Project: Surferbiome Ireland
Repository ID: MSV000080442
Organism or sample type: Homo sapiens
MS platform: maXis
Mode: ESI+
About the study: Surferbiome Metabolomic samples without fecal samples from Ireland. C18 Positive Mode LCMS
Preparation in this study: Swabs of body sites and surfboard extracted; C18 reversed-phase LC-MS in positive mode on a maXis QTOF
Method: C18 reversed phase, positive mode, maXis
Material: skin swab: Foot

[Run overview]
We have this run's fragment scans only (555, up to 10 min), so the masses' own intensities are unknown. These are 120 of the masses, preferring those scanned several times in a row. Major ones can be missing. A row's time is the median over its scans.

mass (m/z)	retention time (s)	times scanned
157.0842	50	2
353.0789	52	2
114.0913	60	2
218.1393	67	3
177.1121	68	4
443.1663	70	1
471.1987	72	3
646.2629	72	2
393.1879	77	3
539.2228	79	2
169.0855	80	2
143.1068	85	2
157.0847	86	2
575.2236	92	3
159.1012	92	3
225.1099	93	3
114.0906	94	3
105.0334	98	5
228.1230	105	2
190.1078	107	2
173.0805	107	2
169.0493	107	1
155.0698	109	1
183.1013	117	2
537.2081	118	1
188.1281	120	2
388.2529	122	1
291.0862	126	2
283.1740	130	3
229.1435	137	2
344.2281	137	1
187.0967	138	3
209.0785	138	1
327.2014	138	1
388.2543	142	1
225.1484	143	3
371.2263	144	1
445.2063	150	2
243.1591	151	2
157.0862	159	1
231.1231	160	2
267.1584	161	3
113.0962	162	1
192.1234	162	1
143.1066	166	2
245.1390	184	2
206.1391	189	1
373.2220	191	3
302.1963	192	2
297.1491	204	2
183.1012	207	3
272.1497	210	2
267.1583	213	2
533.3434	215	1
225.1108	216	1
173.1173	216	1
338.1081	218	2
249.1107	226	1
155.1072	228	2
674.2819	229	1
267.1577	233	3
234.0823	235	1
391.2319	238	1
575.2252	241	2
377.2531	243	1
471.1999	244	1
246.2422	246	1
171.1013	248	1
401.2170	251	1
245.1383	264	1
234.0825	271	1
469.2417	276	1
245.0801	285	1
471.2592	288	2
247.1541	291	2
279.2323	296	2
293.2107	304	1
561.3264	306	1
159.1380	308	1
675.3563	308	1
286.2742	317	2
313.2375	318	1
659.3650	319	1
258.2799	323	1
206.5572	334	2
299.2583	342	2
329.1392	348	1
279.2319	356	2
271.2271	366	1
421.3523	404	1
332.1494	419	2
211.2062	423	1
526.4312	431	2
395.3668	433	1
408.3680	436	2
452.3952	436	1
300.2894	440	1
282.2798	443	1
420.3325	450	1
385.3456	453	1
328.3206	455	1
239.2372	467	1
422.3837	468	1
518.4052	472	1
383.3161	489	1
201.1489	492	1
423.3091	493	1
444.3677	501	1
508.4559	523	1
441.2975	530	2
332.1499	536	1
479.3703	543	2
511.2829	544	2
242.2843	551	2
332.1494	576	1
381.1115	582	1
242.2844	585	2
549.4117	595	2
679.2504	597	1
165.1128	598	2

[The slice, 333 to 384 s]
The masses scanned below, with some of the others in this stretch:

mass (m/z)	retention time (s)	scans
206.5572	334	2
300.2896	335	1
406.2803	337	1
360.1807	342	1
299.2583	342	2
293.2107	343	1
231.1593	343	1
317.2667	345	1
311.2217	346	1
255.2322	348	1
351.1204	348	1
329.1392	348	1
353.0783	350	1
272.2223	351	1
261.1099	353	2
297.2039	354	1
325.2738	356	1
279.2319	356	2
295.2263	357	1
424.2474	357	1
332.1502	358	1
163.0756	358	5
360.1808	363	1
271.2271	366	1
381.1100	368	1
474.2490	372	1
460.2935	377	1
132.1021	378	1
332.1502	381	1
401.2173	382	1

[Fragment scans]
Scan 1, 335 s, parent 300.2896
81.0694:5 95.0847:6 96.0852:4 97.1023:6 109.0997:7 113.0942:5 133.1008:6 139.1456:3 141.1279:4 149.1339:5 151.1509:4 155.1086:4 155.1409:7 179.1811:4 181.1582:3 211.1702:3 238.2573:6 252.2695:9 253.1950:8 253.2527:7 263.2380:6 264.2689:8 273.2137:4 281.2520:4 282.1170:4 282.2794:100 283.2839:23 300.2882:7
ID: Likely formula C18H37NO2 ([M+H]+, ion C18H38NO2+). Confidence 0.76.
Annotated peaks:
  m/z 300.2882 precursor
  m/z 282.2794 C18H36NO+ (H2O lost)
  m/z 264.2689 C18H34N+ (2 H2O lost)
  m/z 253.2527 C17H33O+ (CH5NO lost)
  m/z 252.2695 C17H34N+ (CH4O2 lost)
  m/z 133.1008 C10H13+
  m/z 95.0847 C7H11+
  m/z 81.0694 C6H9+

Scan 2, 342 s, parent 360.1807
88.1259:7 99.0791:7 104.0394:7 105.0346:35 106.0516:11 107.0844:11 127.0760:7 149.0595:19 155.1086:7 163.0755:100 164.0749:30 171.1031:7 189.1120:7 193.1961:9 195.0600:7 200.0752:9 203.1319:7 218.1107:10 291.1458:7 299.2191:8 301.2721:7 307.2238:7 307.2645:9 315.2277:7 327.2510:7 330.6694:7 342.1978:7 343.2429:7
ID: Ion formula C20H26NO5+; adduct and structure open. This scan alone may not settle the call. Confidence 0.92.
Annotated peaks:
  m/z 189.1120 C9H17O4+
  m/z 163.0755 C10H11O2+
  m/z 149.0595 C9H9O2+
  m/z 127.0760 C7H11O2+

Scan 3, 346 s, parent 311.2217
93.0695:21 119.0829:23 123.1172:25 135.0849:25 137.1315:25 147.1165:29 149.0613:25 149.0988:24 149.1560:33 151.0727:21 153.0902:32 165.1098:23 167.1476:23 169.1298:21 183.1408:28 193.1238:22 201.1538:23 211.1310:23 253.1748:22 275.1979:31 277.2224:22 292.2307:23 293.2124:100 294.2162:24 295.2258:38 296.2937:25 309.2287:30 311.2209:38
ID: Ion formula C18H31O4+; adduct and structure open. Much of the strong signal is not assigned to this ion.

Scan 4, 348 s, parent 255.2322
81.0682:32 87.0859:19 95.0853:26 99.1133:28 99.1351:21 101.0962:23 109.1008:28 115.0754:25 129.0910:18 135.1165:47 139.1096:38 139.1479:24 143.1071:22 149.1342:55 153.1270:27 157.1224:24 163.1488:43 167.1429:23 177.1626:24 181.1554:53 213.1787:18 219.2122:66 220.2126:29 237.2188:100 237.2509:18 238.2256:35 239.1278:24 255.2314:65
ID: Ion formula C16H31O2+; adduct and structure open. Much of the strong signal is not assigned to this ion.

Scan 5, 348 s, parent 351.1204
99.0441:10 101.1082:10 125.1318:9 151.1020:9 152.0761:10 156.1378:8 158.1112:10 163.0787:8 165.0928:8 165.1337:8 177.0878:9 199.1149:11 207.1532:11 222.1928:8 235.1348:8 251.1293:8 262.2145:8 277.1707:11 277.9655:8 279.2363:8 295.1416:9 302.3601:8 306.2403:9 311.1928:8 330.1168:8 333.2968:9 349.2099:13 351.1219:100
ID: Tentative composition C19H20NaO5+. Another ion of the same compound would help confirm this.

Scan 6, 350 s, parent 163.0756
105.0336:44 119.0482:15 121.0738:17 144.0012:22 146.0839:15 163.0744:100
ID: Ion formula C10H11O2+; adduct and structure open. May be an in-source fragment. Confidence 0.95.
Annotated peaks:
  m/z 163.0744 precursor
  m/z 119.0482 C8H7O+ (C2H4O lost)
  m/z 105.0336 C7H5O+ (C3H6O lost)

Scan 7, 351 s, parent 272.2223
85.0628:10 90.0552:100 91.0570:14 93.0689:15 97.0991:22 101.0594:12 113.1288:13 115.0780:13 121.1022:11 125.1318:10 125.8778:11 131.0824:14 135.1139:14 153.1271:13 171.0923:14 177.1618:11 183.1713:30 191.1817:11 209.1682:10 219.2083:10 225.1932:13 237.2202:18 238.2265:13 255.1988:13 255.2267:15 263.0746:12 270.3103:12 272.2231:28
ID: Ion formula C15H30NO3+; adduct and structure open. Much of the strong signal is not assigned to this ion.

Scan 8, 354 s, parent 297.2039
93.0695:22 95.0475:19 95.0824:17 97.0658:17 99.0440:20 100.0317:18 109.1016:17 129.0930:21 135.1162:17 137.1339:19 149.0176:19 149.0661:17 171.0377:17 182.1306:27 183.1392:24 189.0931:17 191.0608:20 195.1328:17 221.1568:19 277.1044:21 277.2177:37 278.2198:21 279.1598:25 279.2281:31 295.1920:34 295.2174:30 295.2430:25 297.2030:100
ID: Ion formula C15H30NaO4+; adduct and structure open. Another ion of the same compound would help confirm this. Much of the strong signal is not assigned to this ion.

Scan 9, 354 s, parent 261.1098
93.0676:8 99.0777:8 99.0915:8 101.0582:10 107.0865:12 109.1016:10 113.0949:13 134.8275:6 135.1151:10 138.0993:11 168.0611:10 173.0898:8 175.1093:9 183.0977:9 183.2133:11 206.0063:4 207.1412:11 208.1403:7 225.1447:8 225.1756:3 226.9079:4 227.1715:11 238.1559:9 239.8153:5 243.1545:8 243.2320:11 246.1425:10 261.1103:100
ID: Tentative composition C13H18NaO4+.

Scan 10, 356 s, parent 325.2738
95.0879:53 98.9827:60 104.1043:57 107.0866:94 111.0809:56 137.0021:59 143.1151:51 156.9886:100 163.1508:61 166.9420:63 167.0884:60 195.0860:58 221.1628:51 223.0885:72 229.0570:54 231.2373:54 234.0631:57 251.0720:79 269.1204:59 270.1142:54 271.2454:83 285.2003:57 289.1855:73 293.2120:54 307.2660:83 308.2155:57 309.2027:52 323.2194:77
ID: Tentative composition C20H37O3+. Much of the strong signal is not assigned to this ion.

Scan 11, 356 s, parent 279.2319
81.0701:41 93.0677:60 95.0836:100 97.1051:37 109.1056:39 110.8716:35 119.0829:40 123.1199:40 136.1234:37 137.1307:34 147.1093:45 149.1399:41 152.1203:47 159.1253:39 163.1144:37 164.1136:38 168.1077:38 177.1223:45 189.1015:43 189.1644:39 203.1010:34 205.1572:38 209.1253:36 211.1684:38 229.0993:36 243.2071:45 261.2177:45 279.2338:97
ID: Ion formula C18H31O2+; adduct and structure open. Much of the strong signal is not assigned to this ion.

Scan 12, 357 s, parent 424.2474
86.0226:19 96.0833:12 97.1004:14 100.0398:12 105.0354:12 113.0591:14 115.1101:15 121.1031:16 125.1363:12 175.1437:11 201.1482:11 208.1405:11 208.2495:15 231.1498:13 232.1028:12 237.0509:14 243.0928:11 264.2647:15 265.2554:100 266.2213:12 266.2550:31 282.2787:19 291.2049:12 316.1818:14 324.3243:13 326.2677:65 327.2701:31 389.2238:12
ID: Tentative composition C19H39NO7P+. This scan alone may not settle the call.

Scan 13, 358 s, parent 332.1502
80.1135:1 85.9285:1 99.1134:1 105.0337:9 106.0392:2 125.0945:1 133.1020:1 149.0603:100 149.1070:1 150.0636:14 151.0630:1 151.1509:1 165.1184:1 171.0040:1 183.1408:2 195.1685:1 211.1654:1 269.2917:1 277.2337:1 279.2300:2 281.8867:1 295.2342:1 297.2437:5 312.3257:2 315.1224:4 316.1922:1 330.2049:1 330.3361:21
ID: [M+NH4]+ of C18H18O5; best candidate, uncertain: Diethylene glycol dibenzoate, O=C(OCCOCCOC(=O)c1ccccc1)c1ccccc1. The call may need more than this one scan. Confidence 0.54.
Annotated peaks:
  m/z 315.1224 C18H19O5+ (NH3 lost)
  m/z 149.0603 C9H9O2+
  m/z 105.0337 C7H5O+
Possible structures for C18H18O5 [M+NH4]+ (probability):
  54% Diethylene glycol dibenzoate, O=C(OCCOCCOC(=O)c1ccccc1)c1ccccc1
  46% none of these

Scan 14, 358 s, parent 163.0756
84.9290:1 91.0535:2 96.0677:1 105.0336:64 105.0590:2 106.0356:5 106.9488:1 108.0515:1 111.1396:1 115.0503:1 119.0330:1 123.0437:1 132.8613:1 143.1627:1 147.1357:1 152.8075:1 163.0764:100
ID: Ion formula C10H11O2+; adduct and structure open. This scan alone may not settle the call. Confidence 0.98.
Annotated peaks:
  m/z 163.0764 precursor
  m/z 105.0336 C7H5O+ (C3H6O lost)
Possible structures for C10H10O2 [M+H]+ (probability):
  44% Benzoylacetone, CC(=O)CC(=O)c1ccccc1
  9% Allyl benzoate, C=CCOC(=O)c1ccccc1
  47% none of these

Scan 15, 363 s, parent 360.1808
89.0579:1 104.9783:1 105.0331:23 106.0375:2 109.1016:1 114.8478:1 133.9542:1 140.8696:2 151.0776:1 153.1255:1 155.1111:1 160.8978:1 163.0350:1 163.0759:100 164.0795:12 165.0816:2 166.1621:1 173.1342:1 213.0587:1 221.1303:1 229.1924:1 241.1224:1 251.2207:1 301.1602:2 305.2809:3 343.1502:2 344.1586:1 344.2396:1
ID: Ion formula C20H26NO5+; adduct and structure open. This scan alone may not settle the call. Confidence 0.94.
Annotated peaks:
  m/z 163.0759 C10H11O2+
  m/z 105.0331 C7H5O+

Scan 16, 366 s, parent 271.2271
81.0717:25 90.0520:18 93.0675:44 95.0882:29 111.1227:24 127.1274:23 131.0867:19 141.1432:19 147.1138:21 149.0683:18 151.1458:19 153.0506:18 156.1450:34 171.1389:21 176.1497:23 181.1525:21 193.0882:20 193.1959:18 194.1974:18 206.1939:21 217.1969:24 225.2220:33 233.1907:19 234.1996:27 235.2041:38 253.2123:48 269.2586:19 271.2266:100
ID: Tentative composition C16H31O3+. Much of the strong signal is not assigned to this ion.

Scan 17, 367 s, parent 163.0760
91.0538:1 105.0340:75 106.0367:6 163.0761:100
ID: Ion formula C10H11O2+; adduct and structure open. Confidence 1.00.
Annotated peaks:
  m/z 163.0761 precursor
  m/z 105.0340 C7H5O+ (C3H6O lost)
Possible structures (probability):
  21% Allyl benzoate, C=CCOC(=O)c1ccccc1 as [M+H]+
  11% Benzoylacetone, CC(=O)CC(=O)c1ccccc1 as [M+H]+
  6% 3-hydroxypropyl benzoate, O=C(OCCCO)c1ccccc1 as [M+H-H2O]+
  62% none of these

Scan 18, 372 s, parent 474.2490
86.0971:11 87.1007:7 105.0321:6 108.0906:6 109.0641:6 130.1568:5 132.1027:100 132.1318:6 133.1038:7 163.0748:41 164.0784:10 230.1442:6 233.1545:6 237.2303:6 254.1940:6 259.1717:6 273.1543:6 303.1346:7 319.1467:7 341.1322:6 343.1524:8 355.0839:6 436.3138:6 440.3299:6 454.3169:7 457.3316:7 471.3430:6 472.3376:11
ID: Tentative composition C26H36NO7+. Confidence 0.57.
Annotated peaks:
  m/z 343.1524 C20H23O5+
  m/z 233.1545 C15H21O2+
  m/z 163.0748 C10H11O2+
  m/z 132.1027 C6H14NO2+
  m/z 109.0641 C7H9O+
  m/z 86.0971 C5H12N+

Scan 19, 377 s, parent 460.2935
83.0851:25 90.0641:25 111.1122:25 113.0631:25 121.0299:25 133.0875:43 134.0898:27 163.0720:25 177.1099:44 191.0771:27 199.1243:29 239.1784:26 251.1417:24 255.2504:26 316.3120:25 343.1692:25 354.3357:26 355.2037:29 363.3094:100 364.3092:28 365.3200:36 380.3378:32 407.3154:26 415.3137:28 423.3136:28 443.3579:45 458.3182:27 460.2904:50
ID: Tentative composition C20H46NO8S+. This scan alone may not settle the call.

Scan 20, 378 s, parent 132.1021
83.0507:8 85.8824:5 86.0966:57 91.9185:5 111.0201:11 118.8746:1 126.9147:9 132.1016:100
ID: Likely formula C6H13NO2 ([M+H]+, ion C6H14NO2+). Confidence 0.99.
Annotated peaks:
  m/z 132.1016 precursor
  m/z 86.0966 C5H12N+ (CH2O2 lost)
Possible structures for C6H13NO2 [M+H]+ (probability):
  15% Isoleucine, CCC(C)C(N)C(=O)O
  6% Leucine, CC(C)CC(N)C(=O)O
  79% none of these

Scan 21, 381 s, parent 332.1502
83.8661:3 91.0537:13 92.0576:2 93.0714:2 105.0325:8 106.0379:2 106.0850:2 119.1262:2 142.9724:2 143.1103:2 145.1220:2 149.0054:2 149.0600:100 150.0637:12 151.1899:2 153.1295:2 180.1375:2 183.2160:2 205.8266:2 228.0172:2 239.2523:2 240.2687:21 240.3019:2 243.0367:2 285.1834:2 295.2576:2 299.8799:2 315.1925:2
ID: Tentative composition C18H22NO5+. Another ion of the same compound would help confirm this. Confidence 0.78.
Annotated peaks:
  m/z 149.0600 C9H9O2+
  m/z 105.0325 C7H5O+
  m/z 91.0537 C7H7+

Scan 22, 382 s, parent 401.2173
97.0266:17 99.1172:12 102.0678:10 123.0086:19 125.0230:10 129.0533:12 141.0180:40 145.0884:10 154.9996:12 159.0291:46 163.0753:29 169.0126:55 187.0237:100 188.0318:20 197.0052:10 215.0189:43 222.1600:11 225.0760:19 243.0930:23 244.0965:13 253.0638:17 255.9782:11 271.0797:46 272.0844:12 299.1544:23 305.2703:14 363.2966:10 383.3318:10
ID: Likely formula C20H32O8 ([M+H]+, ion C20H33O8+). Confidence 0.74.
Annotated peaks:
  m/z 271.0797 C12H15O7+
  m/z 225.0760 C11H13O5+
  m/z 215.0189 C8H7O7+
  m/z 188.0318 C7H8O6+•
  m/z 187.0237 C7H7O6+
  m/z 169.0126 C7H5O5+
  m/z 163.0753 C10H11O2+
  m/z 159.0291 C6H7O5+
  m/z 141.0180 C6H5O4+
  m/z 125.0230 C6H5O3+
  m/z 99.1172 C7H15+
Possible structures for C20H32O8 [M+H]+ (probability):
  20% CC(C)(C)OC(=O)CC1(C(=O)OC(C)(C)C)OC(=O)CC1C(=O)OC(C)(C)C
  4% 2,3-bis(2-hexoxy-2-oxoethyl)but-2-enedioic acid, CCCCCCOC(=O)CC(C(=O)O)=C(CC(=O)OCCCCCC)C(=O)O
  76% none of these

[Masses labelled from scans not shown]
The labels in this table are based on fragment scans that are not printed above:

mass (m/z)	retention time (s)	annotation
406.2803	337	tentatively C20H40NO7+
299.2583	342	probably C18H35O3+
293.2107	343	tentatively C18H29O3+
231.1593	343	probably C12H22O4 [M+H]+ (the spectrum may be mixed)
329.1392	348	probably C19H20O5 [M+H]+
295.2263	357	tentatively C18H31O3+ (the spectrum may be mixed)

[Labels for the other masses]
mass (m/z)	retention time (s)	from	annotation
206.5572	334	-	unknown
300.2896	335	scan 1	probably C18H37NO2 [M+H]+
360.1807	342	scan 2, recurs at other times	probably C20H26NO5+ (perhaps background, or a peak's tail)
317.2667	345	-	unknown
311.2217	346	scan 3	probably C18H31O4+ (the spectrum may be mixed)
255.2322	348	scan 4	probably C16H31O2+ (the spectrum may be mixed)
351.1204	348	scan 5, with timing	probably [M+Na]+ of the molecule that gives 329.1392 (C19H20O5)
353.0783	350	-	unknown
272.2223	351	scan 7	probably C15H30NO3+ (the spectrum may be mixed)
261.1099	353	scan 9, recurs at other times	tentatively C13H18NaO4+ (perhaps background, or a peak's tail)
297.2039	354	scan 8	probably C15H30NaO4+ (the spectrum may be mixed)
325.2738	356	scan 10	tentatively C20H37O3+ (the spectrum may be mixed)
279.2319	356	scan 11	probably C18H31O2+ (the spectrum may be mixed)
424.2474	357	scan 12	tentatively C19H39NO7P+
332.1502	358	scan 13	tentatively Diethylene glycol dibenzoate, C18H18O5 [M+NH4]+, usually a lab contaminant
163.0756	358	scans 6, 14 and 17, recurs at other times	C10H11O2+ (perhaps background, or a peak's tail)
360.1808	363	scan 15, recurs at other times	probably C20H26NO5+ (perhaps background, or a peak's tail)
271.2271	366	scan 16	tentatively C16H31O3+ (the spectrum may be mixed)
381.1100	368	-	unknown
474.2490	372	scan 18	tentatively C26H36NO7+
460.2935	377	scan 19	tentatively C20H46NO8S+
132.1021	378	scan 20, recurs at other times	probably C6H13NO2 [M+H]+ (perhaps background, or a peak's tail)
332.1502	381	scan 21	tentatively C18H22NO5+
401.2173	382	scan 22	probably C20H32O8 [M+H]+

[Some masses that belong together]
- At 348 s, 2 masses probably come from one molecule, C19H20O5: 329.1392 [M+H]+ and 351.1204 [M+Na]+.